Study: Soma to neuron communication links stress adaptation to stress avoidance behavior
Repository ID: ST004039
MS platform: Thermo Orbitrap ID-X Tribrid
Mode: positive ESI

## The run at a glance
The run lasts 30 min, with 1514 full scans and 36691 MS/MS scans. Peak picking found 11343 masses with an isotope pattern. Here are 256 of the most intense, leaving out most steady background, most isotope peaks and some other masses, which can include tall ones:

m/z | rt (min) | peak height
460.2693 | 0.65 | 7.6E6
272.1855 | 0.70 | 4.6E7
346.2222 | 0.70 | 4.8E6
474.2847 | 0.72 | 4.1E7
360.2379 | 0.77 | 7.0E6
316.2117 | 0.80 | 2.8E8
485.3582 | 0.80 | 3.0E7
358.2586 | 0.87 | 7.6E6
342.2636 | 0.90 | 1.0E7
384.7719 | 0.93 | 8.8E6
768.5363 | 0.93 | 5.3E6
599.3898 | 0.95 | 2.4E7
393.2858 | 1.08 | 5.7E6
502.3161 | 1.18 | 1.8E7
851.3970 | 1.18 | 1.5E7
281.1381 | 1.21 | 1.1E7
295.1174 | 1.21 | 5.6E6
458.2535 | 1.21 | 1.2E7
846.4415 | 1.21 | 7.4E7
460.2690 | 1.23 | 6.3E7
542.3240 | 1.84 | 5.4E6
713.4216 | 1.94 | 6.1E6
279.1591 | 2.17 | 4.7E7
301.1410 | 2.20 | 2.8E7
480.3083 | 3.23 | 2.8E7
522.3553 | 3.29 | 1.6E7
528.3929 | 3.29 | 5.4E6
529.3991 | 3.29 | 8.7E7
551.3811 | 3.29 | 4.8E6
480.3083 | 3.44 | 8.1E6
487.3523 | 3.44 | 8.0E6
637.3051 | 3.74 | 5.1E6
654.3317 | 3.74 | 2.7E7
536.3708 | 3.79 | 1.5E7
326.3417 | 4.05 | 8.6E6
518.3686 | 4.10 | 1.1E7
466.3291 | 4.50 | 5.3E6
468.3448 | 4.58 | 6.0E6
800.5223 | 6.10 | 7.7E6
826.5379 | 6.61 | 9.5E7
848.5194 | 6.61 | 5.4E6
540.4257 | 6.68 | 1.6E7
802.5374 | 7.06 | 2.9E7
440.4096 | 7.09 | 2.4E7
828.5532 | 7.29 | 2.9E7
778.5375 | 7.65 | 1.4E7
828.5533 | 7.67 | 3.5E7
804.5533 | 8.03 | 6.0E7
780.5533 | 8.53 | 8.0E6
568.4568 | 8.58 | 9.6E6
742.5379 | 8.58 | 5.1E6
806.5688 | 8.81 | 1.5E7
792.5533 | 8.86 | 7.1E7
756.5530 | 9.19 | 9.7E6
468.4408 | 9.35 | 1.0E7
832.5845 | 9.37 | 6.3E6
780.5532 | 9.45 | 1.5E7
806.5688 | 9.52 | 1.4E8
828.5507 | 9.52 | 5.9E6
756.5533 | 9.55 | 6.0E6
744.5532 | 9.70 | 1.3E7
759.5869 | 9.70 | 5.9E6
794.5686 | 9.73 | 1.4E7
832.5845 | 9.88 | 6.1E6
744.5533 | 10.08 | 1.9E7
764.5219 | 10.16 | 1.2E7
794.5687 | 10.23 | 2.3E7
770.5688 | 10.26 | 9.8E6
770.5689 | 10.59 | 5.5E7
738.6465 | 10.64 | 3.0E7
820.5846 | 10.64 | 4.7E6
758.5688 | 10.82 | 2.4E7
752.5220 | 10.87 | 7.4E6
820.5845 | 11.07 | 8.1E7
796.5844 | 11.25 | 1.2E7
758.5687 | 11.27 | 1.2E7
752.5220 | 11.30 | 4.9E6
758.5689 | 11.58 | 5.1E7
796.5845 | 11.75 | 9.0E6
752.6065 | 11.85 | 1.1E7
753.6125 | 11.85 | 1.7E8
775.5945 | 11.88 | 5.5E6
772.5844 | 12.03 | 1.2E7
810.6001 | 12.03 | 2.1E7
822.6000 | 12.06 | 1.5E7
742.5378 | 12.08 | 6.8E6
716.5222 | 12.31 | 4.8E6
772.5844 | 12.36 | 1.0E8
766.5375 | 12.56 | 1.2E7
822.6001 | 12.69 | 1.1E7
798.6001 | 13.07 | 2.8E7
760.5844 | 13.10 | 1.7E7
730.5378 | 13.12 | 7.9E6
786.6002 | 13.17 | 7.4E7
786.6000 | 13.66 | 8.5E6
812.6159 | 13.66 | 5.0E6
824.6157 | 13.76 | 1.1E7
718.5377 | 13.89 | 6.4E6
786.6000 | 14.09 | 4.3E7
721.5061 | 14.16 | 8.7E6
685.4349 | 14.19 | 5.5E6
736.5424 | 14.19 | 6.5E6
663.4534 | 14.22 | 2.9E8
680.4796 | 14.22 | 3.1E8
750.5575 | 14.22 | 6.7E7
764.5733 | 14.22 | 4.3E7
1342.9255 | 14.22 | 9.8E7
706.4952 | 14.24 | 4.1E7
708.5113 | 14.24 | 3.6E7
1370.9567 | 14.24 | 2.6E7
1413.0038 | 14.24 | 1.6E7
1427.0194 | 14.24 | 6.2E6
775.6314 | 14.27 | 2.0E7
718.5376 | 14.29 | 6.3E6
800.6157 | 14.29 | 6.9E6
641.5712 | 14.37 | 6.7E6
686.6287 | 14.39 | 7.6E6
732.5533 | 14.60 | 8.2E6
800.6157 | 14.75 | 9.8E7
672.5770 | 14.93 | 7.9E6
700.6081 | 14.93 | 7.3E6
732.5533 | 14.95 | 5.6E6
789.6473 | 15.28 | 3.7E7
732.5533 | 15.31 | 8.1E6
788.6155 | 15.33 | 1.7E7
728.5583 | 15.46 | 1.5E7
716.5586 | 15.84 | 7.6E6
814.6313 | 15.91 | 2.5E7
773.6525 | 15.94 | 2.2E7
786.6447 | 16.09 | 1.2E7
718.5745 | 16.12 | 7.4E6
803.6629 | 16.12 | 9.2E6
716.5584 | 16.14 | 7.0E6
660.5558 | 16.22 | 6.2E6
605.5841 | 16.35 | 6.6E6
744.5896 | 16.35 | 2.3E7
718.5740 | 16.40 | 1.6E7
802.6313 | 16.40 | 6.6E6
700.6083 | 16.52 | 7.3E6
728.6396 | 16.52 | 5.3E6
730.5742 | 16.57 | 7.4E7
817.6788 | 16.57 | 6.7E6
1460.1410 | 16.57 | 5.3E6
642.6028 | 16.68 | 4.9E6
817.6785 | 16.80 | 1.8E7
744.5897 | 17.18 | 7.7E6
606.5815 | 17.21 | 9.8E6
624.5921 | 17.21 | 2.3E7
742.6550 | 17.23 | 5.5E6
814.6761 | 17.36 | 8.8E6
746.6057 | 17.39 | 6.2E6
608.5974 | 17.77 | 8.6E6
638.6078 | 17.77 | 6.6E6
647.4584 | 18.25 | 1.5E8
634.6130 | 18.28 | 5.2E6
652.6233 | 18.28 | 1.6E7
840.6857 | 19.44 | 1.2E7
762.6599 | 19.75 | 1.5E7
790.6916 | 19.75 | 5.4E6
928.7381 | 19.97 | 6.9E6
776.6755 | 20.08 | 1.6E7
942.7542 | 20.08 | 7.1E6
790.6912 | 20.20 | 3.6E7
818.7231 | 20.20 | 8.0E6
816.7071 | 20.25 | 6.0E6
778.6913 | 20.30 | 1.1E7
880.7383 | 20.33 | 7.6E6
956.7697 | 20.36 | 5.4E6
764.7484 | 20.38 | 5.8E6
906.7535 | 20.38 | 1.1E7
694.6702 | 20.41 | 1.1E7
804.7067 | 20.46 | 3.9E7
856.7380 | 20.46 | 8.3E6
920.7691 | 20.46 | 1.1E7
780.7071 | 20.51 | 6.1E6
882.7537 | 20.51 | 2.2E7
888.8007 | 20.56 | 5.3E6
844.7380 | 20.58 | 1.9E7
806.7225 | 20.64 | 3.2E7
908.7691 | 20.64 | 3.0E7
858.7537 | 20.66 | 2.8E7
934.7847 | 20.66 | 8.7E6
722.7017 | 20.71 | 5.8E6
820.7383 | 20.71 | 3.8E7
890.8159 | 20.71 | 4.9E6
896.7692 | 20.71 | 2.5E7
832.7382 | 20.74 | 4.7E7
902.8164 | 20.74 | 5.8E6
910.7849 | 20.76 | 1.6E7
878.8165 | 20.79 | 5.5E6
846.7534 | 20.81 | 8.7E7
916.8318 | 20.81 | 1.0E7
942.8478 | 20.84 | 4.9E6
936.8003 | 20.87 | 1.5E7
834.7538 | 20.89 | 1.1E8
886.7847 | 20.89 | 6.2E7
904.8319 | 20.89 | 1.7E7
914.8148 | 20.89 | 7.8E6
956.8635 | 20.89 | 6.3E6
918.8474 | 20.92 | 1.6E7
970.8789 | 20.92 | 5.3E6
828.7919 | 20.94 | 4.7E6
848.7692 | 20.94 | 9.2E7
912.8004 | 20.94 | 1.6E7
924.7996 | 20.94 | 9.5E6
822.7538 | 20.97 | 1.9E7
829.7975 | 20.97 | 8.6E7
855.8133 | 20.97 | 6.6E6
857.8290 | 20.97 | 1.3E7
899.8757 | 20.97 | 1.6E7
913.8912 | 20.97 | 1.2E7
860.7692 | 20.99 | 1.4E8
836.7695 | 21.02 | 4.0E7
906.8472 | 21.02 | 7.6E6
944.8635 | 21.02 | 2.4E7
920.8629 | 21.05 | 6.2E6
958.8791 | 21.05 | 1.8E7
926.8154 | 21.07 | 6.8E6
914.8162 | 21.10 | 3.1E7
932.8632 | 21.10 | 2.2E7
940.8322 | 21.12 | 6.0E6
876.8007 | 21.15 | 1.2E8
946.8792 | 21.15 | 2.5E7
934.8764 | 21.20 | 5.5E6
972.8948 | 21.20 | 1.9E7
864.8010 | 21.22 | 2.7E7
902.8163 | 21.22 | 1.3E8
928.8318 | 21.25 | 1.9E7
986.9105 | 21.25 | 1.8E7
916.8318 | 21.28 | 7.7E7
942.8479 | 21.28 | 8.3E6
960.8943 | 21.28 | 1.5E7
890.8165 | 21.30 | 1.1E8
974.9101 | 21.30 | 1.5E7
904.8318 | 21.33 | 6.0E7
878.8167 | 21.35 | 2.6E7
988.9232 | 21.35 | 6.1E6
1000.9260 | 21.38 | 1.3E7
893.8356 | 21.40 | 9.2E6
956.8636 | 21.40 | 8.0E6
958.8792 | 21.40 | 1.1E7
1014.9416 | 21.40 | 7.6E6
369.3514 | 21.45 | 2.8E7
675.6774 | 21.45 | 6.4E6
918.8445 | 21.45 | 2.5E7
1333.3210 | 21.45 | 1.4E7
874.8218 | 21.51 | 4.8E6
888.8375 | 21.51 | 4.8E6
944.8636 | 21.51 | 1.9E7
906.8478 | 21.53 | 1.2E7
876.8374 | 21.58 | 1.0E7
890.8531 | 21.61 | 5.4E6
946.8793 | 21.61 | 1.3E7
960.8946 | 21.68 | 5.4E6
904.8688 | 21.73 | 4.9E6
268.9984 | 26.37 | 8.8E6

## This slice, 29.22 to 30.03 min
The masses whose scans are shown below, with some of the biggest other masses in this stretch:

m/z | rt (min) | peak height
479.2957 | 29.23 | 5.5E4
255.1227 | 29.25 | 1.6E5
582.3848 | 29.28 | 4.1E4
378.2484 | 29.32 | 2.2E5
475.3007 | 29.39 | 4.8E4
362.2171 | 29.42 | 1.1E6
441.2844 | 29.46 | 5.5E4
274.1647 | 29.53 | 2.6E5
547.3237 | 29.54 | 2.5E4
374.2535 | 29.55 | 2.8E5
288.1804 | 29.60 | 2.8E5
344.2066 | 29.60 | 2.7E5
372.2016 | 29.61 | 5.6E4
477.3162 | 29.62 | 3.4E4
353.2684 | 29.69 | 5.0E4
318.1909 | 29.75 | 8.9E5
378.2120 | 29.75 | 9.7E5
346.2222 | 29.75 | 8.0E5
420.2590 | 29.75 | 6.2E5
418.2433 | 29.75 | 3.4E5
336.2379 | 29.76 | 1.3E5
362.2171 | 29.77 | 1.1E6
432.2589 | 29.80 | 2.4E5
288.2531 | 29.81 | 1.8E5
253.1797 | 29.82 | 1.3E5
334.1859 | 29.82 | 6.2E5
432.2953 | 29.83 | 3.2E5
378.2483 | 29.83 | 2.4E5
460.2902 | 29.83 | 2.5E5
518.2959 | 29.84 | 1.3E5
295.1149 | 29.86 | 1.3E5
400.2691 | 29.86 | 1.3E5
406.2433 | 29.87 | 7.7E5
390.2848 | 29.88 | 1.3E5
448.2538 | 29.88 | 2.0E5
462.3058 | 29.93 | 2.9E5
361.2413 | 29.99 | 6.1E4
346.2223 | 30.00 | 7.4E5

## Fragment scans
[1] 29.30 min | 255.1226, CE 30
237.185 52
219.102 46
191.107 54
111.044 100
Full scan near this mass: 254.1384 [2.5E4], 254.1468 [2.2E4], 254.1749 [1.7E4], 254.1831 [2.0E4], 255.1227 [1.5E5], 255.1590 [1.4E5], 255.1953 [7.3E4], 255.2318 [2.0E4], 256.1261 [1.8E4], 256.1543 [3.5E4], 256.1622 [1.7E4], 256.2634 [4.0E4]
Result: Ion formula C13H19O5+; adduct and structure open.
Peak formulas, by exact mass:
- 111.044 C6H7O2+ (loss of C7H12O3)
- 191.107 C12H15O2+ (loss of CH2O2 + H2O)
- 219.102 C13H15O3+ (loss of 2 H2O)
Possible structures for C13H18O5 [M+H]+ (probability):
- CC(=O)C(CC(=O)O)C1=C(O)CC(C)(C)CC1=O: 26%
- Phomalone, CCCC(=O)c1c(OC)cc(O)c(CCO)c1O: 6%
- 3-(4,4-dimethyl-2,6-dioxocyclohexyl)-4-oxopentanoic acid, CC(=O)C(CC(=O)O)C1C(=O)CC(C)(C)CC1=O: 4%
- not listed: 64%

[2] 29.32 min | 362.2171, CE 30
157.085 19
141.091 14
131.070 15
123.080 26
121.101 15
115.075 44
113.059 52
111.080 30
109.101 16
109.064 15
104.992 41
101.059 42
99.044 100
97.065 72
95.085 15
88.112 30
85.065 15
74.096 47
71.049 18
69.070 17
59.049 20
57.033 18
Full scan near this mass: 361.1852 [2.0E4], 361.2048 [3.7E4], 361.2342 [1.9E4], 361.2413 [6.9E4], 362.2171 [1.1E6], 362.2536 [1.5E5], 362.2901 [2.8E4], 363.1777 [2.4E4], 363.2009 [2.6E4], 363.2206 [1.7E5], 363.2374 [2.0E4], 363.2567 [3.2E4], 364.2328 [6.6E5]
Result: Ion formula C17H32NO7+; adduct and structure open.
Peak formulas, by exact mass:
- 57.033 C3H5O+
- 59.049 C3H7O+
- 69.070 C5H9+
- 71.049 C4H7O+
- 85.065 C5H9O+
- 95.085 C7H11+
- 97.065 C6H9O+
- 99.044 C5H7O2+
- 101.059 C5H9O2+
- 109.064 C7H9O+
- 109.101 C8H13+
- 111.080 C7H11O+
- 113.059 C6H9O2+
- 115.075 C6H11O2+
- 121.101 C9H13+
- 123.080 C8H11O+
- 131.070 C6H11O3+
- 141.091 C8H13O2+
- 157.085 C8H13O3+

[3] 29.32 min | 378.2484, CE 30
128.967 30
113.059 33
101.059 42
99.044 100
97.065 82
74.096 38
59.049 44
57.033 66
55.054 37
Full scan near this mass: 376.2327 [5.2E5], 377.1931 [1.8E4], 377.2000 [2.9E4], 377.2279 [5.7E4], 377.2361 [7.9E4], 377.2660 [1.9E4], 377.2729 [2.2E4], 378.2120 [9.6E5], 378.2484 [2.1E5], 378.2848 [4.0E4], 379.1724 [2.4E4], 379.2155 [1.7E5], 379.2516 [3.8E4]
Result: Ion formula C18H36NO7+; adduct and structure open.
Peak formulas, by exact mass:
- 55.054 C4H7+
- 57.033 C3H5O+
- 59.049 C3H7O+
- 97.065 C6H9O+
- 99.044 C5H7O2+
- 101.059 C5H9O2+
- 113.059 C6H9O2+

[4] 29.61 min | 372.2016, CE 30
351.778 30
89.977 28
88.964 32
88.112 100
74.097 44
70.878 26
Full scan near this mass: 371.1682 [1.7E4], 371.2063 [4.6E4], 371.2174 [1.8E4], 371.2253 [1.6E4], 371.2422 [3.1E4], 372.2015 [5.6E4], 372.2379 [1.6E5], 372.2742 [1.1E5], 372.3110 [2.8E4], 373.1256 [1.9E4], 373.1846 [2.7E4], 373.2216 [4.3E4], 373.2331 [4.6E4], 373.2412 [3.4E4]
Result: Ion formula probably C18H30NO7+. Another ion of the same compound would help confirm this. The spectrum may be mixed.
Peak formulas, by exact mass:
- 74.097 C4H12N+
- 88.112 C5H14N+

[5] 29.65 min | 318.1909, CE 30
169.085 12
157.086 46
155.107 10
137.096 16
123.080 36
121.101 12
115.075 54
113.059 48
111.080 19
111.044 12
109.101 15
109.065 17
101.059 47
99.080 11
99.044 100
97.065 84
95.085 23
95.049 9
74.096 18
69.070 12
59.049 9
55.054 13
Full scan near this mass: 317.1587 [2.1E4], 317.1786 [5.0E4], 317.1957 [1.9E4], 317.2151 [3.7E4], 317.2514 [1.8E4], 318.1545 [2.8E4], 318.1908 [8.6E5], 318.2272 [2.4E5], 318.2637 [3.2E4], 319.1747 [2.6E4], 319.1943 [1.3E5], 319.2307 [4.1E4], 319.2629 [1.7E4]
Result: Ion formula C15H28NO6+; adduct and structure open.
Peak formulas, by exact mass:
- 55.054 C4H7+
- 59.049 C3H7O+
- 69.070 C5H9+
- 95.049 C6H7O+
- 95.085 C7H11+
- 97.065 C6H9O+
- 99.044 C5H7O2+
- 99.080 C6H11O+
- 101.059 C5H9O2+
- 109.065 C7H9O+
- 109.101 C8H13+
- 111.044 C6H7O2+
- 111.080 C7H11O+
- 113.059 C6H9O2+
- 115.075 C6H11O2+
- 121.101 C9H13+ (loss of C6H15NO6)
- 123.080 C8H11O+ (loss of C7H17NO5)
- 137.096 C9H13O+ (loss of C6H15NO5)
- 155.107 C9H15O2+ (loss of C6H13NO4)
- 157.086 C8H13O3+ (loss of C7H15NO3)
- 169.085 C9H13O3+ (loss of C6H15NO3)

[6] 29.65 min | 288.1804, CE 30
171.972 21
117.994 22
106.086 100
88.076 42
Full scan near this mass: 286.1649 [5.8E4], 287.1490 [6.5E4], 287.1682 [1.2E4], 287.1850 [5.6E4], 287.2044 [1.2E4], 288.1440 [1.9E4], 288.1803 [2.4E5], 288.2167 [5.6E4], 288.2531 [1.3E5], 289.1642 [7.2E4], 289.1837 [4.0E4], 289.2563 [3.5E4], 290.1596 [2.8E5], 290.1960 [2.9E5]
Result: Ion formula C14H26NO5+; adduct and structure open.
Peak formulas, by exact mass:
- 88.076 C4H10NO+
- 106.086 C4H12NO2+ (loss of C10H14O3)

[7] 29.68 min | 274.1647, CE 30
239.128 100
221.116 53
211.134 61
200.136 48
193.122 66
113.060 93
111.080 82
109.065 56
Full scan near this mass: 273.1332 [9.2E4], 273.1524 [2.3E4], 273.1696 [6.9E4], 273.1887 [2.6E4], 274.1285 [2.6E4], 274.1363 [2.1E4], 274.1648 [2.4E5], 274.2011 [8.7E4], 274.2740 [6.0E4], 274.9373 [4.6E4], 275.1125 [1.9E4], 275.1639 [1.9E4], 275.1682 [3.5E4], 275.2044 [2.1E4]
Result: Ion C13H24NO5+, likely [M+NH4]+ of C13H20O5; structure open.
Peak formulas, by exact mass:
- 109.065 C7H9O+ (loss of C6H15NO4)
- 111.080 C7H11O+ (loss of C6H13NO4)
- 113.060 C6H9O2+ (loss of C7H15NO3)
- 193.122 C12H17O2+
- 239.128 C13H19O4+ (loss of H2O + NH3)

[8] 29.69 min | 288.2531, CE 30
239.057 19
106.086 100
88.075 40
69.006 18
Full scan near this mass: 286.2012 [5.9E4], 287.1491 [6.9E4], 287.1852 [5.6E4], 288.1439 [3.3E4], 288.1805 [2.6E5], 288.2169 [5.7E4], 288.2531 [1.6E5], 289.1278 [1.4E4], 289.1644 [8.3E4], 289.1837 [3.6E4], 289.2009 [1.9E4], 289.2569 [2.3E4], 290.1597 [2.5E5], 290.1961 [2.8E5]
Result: Tentatively Lauryl diethanolamide, CCCCCCCCCCCC(=O)N(CCO)CCO or a related isomer (C16H33NO3, [M+H]+). The spectrum may be mixed.
Peak formulas, by exact mass:
- 88.075 C4H10NO+
- 106.086 C4H12NO2+ (loss of C12H22O)
Possible structures for C16H33NO3 [M+H]+ (probability):
- Lauryl diethanolamide, CCCCCCCCCCCC(=O)N(CCO)CCO: 32%
- not listed: 68%

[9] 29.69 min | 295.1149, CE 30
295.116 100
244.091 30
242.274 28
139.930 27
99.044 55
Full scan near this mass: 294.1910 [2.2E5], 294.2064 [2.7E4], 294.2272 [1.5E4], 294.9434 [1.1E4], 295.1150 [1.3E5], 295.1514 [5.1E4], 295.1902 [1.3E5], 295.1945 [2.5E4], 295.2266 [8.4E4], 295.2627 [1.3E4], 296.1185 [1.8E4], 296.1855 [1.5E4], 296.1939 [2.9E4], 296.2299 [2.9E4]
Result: Ion C13H20NaO6+, likely [M+Na]+ of C13H20O6; structure open. Another ion of the same compound would help confirm this. The spectrum may be mixed.
Peak formulas, by exact mass:
- 99.044 C5H7O2+ (loss of C8H13NaO4)
- 295.116 C13H20NaO6+ (precursor)

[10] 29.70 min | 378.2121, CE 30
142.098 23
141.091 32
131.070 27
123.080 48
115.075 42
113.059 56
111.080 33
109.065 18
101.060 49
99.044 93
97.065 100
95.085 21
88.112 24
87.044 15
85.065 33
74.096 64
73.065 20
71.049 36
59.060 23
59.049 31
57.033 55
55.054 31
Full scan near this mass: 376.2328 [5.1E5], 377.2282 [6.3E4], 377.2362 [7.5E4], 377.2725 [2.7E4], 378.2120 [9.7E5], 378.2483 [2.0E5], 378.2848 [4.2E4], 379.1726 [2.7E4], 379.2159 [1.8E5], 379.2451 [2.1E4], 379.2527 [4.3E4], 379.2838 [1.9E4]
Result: Ion formula C17H32NO8+; adduct and structure open.
Peak formulas, by exact mass:
- 55.054 C4H7+
- 57.033 C3H5O+
- 59.049 C3H7O+
- 71.049 C4H7O+
- 73.065 C4H9O+
- 85.065 C5H9O+
- 87.044 C4H7O2+
- 95.085 C7H11+
- 97.065 C6H9O+
- 99.044 C5H7O2+
- 101.060 C5H9O2+
- 109.065 C7H9O+
- 111.080 C7H11O+
- 113.059 C6H9O2+
- 115.075 C6H11O2+
- 123.080 C8H11O+
- 131.070 C6H11O3+
- 141.091 C8H13O2+

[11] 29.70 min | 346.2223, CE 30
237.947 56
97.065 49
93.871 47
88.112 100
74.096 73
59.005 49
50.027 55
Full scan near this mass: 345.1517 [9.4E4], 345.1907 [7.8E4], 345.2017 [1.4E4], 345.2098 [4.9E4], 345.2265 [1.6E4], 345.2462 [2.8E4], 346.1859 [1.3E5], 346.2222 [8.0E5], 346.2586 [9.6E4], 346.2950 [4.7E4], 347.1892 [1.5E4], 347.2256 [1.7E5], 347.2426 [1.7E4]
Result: Ion formula probably C17H32NO6+. A better scan would help confirm this.
Peak formulas, by exact mass:
- 74.096 C4H12N+
- 88.112 C5H14N+
- 97.065 C6H9O+

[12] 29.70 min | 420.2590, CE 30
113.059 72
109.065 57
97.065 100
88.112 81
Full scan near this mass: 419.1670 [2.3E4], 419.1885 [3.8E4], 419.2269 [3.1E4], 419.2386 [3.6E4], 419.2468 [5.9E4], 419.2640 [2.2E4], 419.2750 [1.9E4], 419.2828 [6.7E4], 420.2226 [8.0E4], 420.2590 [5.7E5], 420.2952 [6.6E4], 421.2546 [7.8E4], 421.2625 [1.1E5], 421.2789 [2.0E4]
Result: Ion formula C20H38NO8+; adduct and structure open.
Peak formulas, by exact mass:
- 97.065 C6H9O+
- 109.065 C7H9O+
- 113.059 C6H9O2+

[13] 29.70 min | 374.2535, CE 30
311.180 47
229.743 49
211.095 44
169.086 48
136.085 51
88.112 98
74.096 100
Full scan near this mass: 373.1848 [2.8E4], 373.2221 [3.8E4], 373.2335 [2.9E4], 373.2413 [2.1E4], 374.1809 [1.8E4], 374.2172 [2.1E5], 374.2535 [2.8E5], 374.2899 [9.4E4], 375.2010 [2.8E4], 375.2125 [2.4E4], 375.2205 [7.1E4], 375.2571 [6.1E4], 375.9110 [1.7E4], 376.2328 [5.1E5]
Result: Ion formula probably C19H36NO6+. A better scan would help confirm this. The spectrum may be mixed.
Peak formulas, by exact mass:
- 74.096 C4H12N+
- 88.112 C5H14N+
- 169.086 C9H13O3+

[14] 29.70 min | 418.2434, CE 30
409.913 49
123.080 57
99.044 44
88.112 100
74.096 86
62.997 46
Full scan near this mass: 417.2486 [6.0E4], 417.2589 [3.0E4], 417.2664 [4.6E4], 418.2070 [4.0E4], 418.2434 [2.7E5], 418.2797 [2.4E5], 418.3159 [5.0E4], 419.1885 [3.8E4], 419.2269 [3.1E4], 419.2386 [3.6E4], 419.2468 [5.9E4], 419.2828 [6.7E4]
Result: Ion formula probably C20H36NO8+. A better scan would help confirm this. The spectrum may be mixed.
Peak formulas, by exact mass:
- 74.096 C4H12N+
- 88.112 C5H14N+
- 99.044 C5H7O2+
- 123.080 C8H11O+

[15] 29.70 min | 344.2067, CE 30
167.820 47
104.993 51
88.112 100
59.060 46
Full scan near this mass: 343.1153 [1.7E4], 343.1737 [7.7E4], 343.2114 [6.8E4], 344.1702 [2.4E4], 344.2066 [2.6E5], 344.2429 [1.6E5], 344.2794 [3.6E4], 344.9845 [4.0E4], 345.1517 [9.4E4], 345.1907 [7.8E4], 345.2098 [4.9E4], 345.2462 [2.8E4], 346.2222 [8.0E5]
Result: Ion formula probably C17H30NO6+. A better scan would help confirm this. Some main peaks are unassigned, so the spectrum may be mixed. The spectrum may be mixed.

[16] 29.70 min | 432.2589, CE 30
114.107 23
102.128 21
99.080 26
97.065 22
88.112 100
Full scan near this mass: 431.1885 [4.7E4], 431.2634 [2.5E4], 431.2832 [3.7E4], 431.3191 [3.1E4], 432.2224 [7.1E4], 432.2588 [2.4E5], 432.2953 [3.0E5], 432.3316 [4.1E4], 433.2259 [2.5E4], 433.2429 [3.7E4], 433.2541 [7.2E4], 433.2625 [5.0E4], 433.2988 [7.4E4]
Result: Ion formula probably C21H38NO8+. A better scan would help confirm this. The spectrum may be mixed.
Peak formulas, by exact mass:
- 88.112 C5H14N+
- 97.065 C6H9O+
- 99.080 C6H11O+
- 102.128 C6H16N+

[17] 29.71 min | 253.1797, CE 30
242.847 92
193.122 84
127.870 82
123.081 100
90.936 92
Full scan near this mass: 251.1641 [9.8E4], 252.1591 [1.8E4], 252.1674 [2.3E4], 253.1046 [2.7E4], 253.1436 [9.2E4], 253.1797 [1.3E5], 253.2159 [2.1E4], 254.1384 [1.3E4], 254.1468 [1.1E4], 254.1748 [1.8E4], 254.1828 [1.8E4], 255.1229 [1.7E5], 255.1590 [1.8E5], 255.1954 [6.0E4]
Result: Ion formula probably C15H25O3+. The spectrum may be mixed.

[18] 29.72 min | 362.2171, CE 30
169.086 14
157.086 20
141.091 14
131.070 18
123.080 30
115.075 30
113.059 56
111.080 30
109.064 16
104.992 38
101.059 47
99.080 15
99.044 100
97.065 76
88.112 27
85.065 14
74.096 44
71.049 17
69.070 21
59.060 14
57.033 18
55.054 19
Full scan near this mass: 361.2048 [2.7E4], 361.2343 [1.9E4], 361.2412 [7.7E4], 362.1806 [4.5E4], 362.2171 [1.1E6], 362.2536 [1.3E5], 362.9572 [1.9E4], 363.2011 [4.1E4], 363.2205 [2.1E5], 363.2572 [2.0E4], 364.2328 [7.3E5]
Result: Ion formula C17H32NO7+; adduct and structure open.
Peak formulas, by exact mass:
- 55.054 C4H7+
- 57.033 C3H5O+
- 69.070 C5H9+
- 71.049 C4H7O+
- 85.065 C5H9O+
- 97.065 C6H9O+
- 99.044 C5H7O2+
- 99.080 C6H11O+
- 101.059 C5H9O2+
- 109.064 C7H9O+
- 111.080 C7H11O+
- 113.059 C6H9O2+
- 115.075 C6H11O2+
- 123.080 C8H11O+
- 131.070 C6H11O3+
- 141.091 C8H13O2+
- 157.086 C8H13O3+
- 169.086 C9H13O3+ (loss of C8H19NO4)

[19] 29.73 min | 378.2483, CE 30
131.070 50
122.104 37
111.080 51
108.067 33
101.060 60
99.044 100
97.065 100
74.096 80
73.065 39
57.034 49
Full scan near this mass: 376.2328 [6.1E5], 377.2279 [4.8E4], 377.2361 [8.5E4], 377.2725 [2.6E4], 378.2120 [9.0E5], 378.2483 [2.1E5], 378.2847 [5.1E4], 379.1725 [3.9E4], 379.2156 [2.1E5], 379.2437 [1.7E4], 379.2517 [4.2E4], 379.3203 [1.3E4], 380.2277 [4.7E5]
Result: Ion formula C18H36NO7+; adduct and structure open.
Peak formulas, by exact mass:
- 57.034 C3H5O+
- 73.065 C4H9O+
- 74.096 C4H12N+
- 97.065 C6H9O+
- 99.044 C5H7O2+
- 101.060 C5H9O2+
- 111.080 C7H11O+
- 131.070 C6H11O3+

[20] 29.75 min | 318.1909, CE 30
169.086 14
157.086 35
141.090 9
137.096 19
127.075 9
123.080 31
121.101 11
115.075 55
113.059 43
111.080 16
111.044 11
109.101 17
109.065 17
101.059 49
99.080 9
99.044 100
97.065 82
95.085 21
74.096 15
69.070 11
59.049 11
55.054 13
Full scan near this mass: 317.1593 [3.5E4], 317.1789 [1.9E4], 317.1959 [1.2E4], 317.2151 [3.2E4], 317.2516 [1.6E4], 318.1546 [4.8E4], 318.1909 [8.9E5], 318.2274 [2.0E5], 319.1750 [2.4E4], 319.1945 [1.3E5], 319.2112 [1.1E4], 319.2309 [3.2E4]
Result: Ion formula C15H28NO6+; adduct and structure open.
Peak formulas, by exact mass:
- 55.054 C4H7+
- 59.049 C3H7O+
- 69.070 C5H9+
- 95.085 C7H11+
- 97.065 C6H9O+
- 99.044 C5H7O2+
- 99.080 C6H11O+
- 101.059 C5H9O2+
- 109.065 C7H9O+
- 109.101 C8H13+
- 111.044 C6H7O2+
- 111.080 C7H11O+
- 113.059 C6H9O2+
- 115.075 C6H11O2+
- 121.101 C9H13+ (loss of C6H15NO6)
- 123.080 C8H11O+ (loss of C7H17NO5)
- 127.075 C7H11O2+ (loss of C8H17NO4)
- 137.096 C9H13O+ (loss of C6H15NO5)
- 141.090 C8H13O2+ (loss of C7H15NO4)
- 157.086 C8H13O3+ (loss of C7H15NO3)
- 169.086 C9H13O3+ (loss of C6H15NO3)

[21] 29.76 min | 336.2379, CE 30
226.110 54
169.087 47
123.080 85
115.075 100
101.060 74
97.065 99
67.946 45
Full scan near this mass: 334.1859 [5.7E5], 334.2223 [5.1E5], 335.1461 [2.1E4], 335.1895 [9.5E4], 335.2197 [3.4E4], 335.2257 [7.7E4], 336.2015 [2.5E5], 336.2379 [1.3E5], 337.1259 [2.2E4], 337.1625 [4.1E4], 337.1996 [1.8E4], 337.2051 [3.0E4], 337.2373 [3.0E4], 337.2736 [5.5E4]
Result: Ion formula C16H34NO6+; adduct and structure open.
Peak formulas, by exact mass:
- 97.065 C6H9O+
- 101.060 C5H9O2+
- 115.075 C6H11O2+
- 123.080 C8H11O+

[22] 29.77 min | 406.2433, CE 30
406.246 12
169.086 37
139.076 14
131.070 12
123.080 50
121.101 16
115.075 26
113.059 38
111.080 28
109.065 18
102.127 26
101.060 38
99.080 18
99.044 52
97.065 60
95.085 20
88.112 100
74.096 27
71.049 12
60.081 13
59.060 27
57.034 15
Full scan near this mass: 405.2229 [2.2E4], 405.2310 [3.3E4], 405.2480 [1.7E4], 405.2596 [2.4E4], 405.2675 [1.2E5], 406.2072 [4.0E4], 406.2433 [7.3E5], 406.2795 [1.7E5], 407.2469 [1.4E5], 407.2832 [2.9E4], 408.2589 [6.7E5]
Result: Ion formula probably C19H36NO8+.
Peak formulas, by exact mass:
- 57.034 C3H5O+
- 71.049 C4H7O+
- 95.085 C7H11+
- 97.065 C6H9O+
- 99.044 C5H7O2+
- 99.080 C6H11O+
- 101.060 C5H9O2+
- 109.065 C7H9O+
- 111.080 C7H11O+
- 113.059 C6H9O2+
- 115.075 C6H11O2+
- 121.101 C9H13+
- 123.080 C8H11O+
- 131.070 C6H11O3+
- 139.076 C8H11O2+
- 169.086 C9H13O3+
- 406.246 C19H36NO8+ (precursor)

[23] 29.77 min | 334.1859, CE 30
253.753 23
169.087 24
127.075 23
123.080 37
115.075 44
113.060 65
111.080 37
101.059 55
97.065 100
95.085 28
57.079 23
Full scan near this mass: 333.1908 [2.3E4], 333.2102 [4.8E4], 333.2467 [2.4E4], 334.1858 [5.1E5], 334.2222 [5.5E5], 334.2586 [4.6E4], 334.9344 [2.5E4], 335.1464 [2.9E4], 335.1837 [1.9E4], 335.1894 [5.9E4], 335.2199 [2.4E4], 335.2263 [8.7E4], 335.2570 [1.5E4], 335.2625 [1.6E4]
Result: Ion formula C15H28NO7+; adduct and structure open.
Peak formulas, by exact mass:
- 95.085 C7H11+
- 97.065 C6H9O+
- 101.059 C5H9O2+
- 111.080 C7H11O+
- 113.060 C6H9O2+
- 115.075 C6H11O2+
- 123.080 C8H11O+
- 127.075 C7H11O2+
- 169.087 C12H11N+•

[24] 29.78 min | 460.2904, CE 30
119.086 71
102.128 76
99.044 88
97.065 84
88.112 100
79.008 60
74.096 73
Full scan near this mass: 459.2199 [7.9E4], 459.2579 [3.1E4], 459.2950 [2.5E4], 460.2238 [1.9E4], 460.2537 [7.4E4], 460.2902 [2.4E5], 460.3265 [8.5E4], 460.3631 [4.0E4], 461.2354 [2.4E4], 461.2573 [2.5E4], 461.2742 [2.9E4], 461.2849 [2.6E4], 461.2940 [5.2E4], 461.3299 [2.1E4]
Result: Precursor ion composition C23H42NO8+; no structure assigned.
Peak formulas, by exact mass:
- 97.065 C6H9O+
- 99.044 C5H7O2+
- 119.086 C9H11+

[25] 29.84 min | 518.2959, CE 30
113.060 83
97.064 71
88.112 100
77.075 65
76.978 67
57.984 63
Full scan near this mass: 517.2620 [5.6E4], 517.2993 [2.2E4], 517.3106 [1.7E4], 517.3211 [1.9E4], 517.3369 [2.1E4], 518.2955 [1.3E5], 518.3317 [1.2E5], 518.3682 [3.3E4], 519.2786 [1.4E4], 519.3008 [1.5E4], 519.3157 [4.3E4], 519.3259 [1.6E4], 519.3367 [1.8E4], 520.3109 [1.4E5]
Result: Ion formula probably C25H44NO10+. The spectrum may be mixed.
Peak formulas, by exact mass:
- 88.112 C5H14N+
- 97.064 C6H9O+
- 113.060 C6H9O2+
Possible structures for C25H43NO10 [M+H]+ (probability):
- Mycalamide B, C=C1CC(OC)(C(O)C(=O)NC2OCOC3C2OC(CC(CO)OC)C(C)(C)C3OC)OC(C)C1C: 43%
- not listed: 57%

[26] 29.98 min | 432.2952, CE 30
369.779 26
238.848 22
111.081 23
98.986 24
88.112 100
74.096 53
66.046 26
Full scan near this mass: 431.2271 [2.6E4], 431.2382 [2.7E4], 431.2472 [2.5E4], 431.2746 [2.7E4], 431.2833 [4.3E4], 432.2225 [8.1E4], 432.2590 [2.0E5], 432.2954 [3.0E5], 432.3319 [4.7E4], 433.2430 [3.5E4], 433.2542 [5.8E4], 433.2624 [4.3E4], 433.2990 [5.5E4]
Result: Ion formula probably C22H42NO7+. A better scan would help confirm this. The spectrum may be mixed.
Peak formulas, by exact mass:
- 74.096 C4H12N+
- 88.112 C5H14N+
- 111.081 C7H11O+

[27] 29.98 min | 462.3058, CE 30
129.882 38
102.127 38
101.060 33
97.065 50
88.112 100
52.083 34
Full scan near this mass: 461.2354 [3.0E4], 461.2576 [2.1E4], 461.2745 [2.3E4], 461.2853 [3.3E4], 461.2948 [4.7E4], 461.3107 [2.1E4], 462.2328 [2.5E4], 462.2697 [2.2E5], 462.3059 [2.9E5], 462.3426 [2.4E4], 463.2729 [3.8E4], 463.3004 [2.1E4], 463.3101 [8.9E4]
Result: Ion formula probably C23H44NO8+. Another ion of the same compound would help confirm this. The spectrum may be mixed.
Peak formulas, by exact mass:
- 88.112 C5H14N+
- 97.065 C6H9O+
- 101.060 C5H9O2+
- 102.127 C6H16N+

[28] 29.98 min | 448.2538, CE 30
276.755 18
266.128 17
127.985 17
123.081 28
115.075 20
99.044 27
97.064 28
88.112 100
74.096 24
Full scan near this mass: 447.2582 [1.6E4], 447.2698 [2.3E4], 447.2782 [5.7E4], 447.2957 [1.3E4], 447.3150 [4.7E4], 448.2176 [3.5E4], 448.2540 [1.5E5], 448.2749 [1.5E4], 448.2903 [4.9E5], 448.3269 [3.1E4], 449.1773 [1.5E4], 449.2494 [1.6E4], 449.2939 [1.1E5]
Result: Low-mass fragments fit 123.081 C8H11O+, 115.075 C6H11O2+, 99.044 C5H7O2+, 97.064 C6H9O+, 88.112 C5H14N+, 74.096 C4H12N+. No confident formula. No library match. The spectrum may be mixed.

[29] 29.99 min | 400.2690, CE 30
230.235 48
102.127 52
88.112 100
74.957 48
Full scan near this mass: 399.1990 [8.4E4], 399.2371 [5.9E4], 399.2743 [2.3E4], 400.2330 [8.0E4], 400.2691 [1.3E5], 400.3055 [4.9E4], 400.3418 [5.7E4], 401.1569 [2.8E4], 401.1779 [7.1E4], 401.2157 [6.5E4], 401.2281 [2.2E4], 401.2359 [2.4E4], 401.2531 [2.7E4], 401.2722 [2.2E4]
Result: Ion formula probably C21H38NO6+. A better scan would help confirm this. The spectrum may be mixed.
Peak formulas, by exact mass:
- 88.112 C5H14N+
- 102.127 C6H16N+

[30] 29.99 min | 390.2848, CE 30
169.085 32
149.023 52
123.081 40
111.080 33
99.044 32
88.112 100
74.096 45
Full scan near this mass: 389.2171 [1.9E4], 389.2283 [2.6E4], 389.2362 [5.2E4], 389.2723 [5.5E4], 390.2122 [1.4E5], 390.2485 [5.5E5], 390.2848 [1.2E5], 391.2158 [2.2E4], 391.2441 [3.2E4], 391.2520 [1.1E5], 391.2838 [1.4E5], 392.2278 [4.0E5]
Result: Ion formula probably C20H40NO6+. A better scan would help confirm this. The spectrum may be mixed.
Peak formulas, by exact mass:
- 74.096 C4H12N+
- 88.112 C5H14N+
- 99.044 C5H7O2+
- 111.080 C7H11O+
- 149.023 C8H5O3+
- 169.085 C9H13O3+

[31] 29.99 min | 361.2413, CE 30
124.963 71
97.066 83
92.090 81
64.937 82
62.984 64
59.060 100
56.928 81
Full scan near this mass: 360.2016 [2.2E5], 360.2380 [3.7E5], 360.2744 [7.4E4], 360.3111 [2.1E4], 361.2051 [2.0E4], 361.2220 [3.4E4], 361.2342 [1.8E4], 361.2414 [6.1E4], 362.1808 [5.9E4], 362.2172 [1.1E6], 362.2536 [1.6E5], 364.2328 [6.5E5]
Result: Ion formula probably C18H34NO6+. What was isolated is the M+1 isotope of that ion. The spectrum may be mixed.

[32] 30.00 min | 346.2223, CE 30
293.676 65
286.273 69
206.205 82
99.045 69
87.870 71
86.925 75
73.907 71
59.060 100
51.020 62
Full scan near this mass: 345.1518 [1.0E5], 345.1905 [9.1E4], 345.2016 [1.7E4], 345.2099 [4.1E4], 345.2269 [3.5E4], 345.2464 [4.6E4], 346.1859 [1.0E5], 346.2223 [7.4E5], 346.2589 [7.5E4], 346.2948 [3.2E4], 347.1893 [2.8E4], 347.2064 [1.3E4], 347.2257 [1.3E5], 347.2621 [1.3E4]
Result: Ion formula probably C17H32NO6+. A better scan would help confirm this. Some main peaks are unassigned, so the spectrum may be mixed.

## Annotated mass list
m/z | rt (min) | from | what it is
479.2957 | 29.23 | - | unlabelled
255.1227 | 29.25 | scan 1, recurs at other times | C13H19O5+ (perhaps background, or a peak's tail)
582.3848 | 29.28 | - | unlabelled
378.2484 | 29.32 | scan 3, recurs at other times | C18H36NO7+ (perhaps background, or a peak's tail)
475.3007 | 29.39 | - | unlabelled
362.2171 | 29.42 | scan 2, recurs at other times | C17H32NO7+ (perhaps background, or a peak's tail)
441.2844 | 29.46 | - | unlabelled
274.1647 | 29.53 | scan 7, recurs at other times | probably C13H20O5 [M+NH4]+ (perhaps background, or a peak's tail)
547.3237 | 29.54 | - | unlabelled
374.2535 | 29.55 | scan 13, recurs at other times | tentatively C19H36NO6+ (the spectrum may be mixed) (perhaps background, or a peak's tail)
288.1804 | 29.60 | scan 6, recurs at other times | C14H26NO5+ (perhaps background, or a peak's tail)
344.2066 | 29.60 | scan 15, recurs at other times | tentatively C17H30NO6+ (the spectrum may be mixed) (perhaps background, or a peak's tail)
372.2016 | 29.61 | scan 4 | tentatively C18H30NO7+ (the spectrum may be mixed)
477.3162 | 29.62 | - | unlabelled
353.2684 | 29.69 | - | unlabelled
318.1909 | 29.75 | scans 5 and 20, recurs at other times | C15H28NO6+ (perhaps background, or a peak's tail)
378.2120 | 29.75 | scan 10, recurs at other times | C17H32NO8+ (perhaps background, or a peak's tail)
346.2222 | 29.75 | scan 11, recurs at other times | tentatively C17H32NO6+ (perhaps background, or a peak's tail)
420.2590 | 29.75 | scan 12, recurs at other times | C20H38NO8+ (perhaps background, or a peak's tail)
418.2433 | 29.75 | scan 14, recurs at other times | tentatively C20H36NO8+ (the spectrum may be mixed) (perhaps background, or a peak's tail)
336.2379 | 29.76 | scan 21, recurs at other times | C16H34NO6+ (perhaps background, or a peak's tail)
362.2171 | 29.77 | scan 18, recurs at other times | C17H32NO7+ (perhaps background, or a peak's tail)
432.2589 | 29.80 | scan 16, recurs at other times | tentatively C21H38NO8+ (the spectrum may be mixed) (perhaps background, or a peak's tail)
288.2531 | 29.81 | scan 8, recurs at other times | tentatively Lauryl diethanolamide or an isomer, C16H33NO3 [M+H]+ (the spectrum may be mixed), usually a lab contaminant (perhaps background, or a peak's tail)
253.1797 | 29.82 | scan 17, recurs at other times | tentatively C15H25O3+ (the spectrum may be mixed) (perhaps background, or a peak's tail)
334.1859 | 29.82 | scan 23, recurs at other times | C15H28NO7+ (perhaps background, or a peak's tail)
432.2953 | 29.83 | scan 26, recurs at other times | tentatively C22H42NO7+ (the spectrum may be mixed) (perhaps background, or a peak's tail)
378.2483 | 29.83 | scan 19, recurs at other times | C18H36NO7+ (perhaps background, or a peak's tail)
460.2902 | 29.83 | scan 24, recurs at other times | C23H42NO8+ (perhaps background, or a peak's tail)
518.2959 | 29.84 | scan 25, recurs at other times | tentatively C25H44NO10+ (the spectrum may be mixed) (perhaps background, or a peak's tail)
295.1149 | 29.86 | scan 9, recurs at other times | probably C13H20O6 [M+Na]+ (the spectrum may be mixed) (perhaps background, or a peak's tail)
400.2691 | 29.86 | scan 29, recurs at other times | tentatively C21H38NO6+ (the spectrum may be mixed) (perhaps background, or a peak's tail)
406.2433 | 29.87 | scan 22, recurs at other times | tentatively C19H36NO8+ (perhaps background, or a peak's tail)
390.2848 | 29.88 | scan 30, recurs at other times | tentatively C20H40NO6+ (the spectrum may be mixed) (perhaps background, or a peak's tail)
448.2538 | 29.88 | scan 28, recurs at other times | unlabelled (perhaps background, or a peak's tail)
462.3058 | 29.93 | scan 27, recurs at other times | tentatively C23H44NO8+ (the spectrum may be mixed) (perhaps background, or a peak's tail)
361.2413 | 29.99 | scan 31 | perhaps an isotope peak of C18H34NO6+
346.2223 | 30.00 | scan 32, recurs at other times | tentatively C17H32NO6+ (the spectrum may be mixed) (perhaps background, or a peak's tail)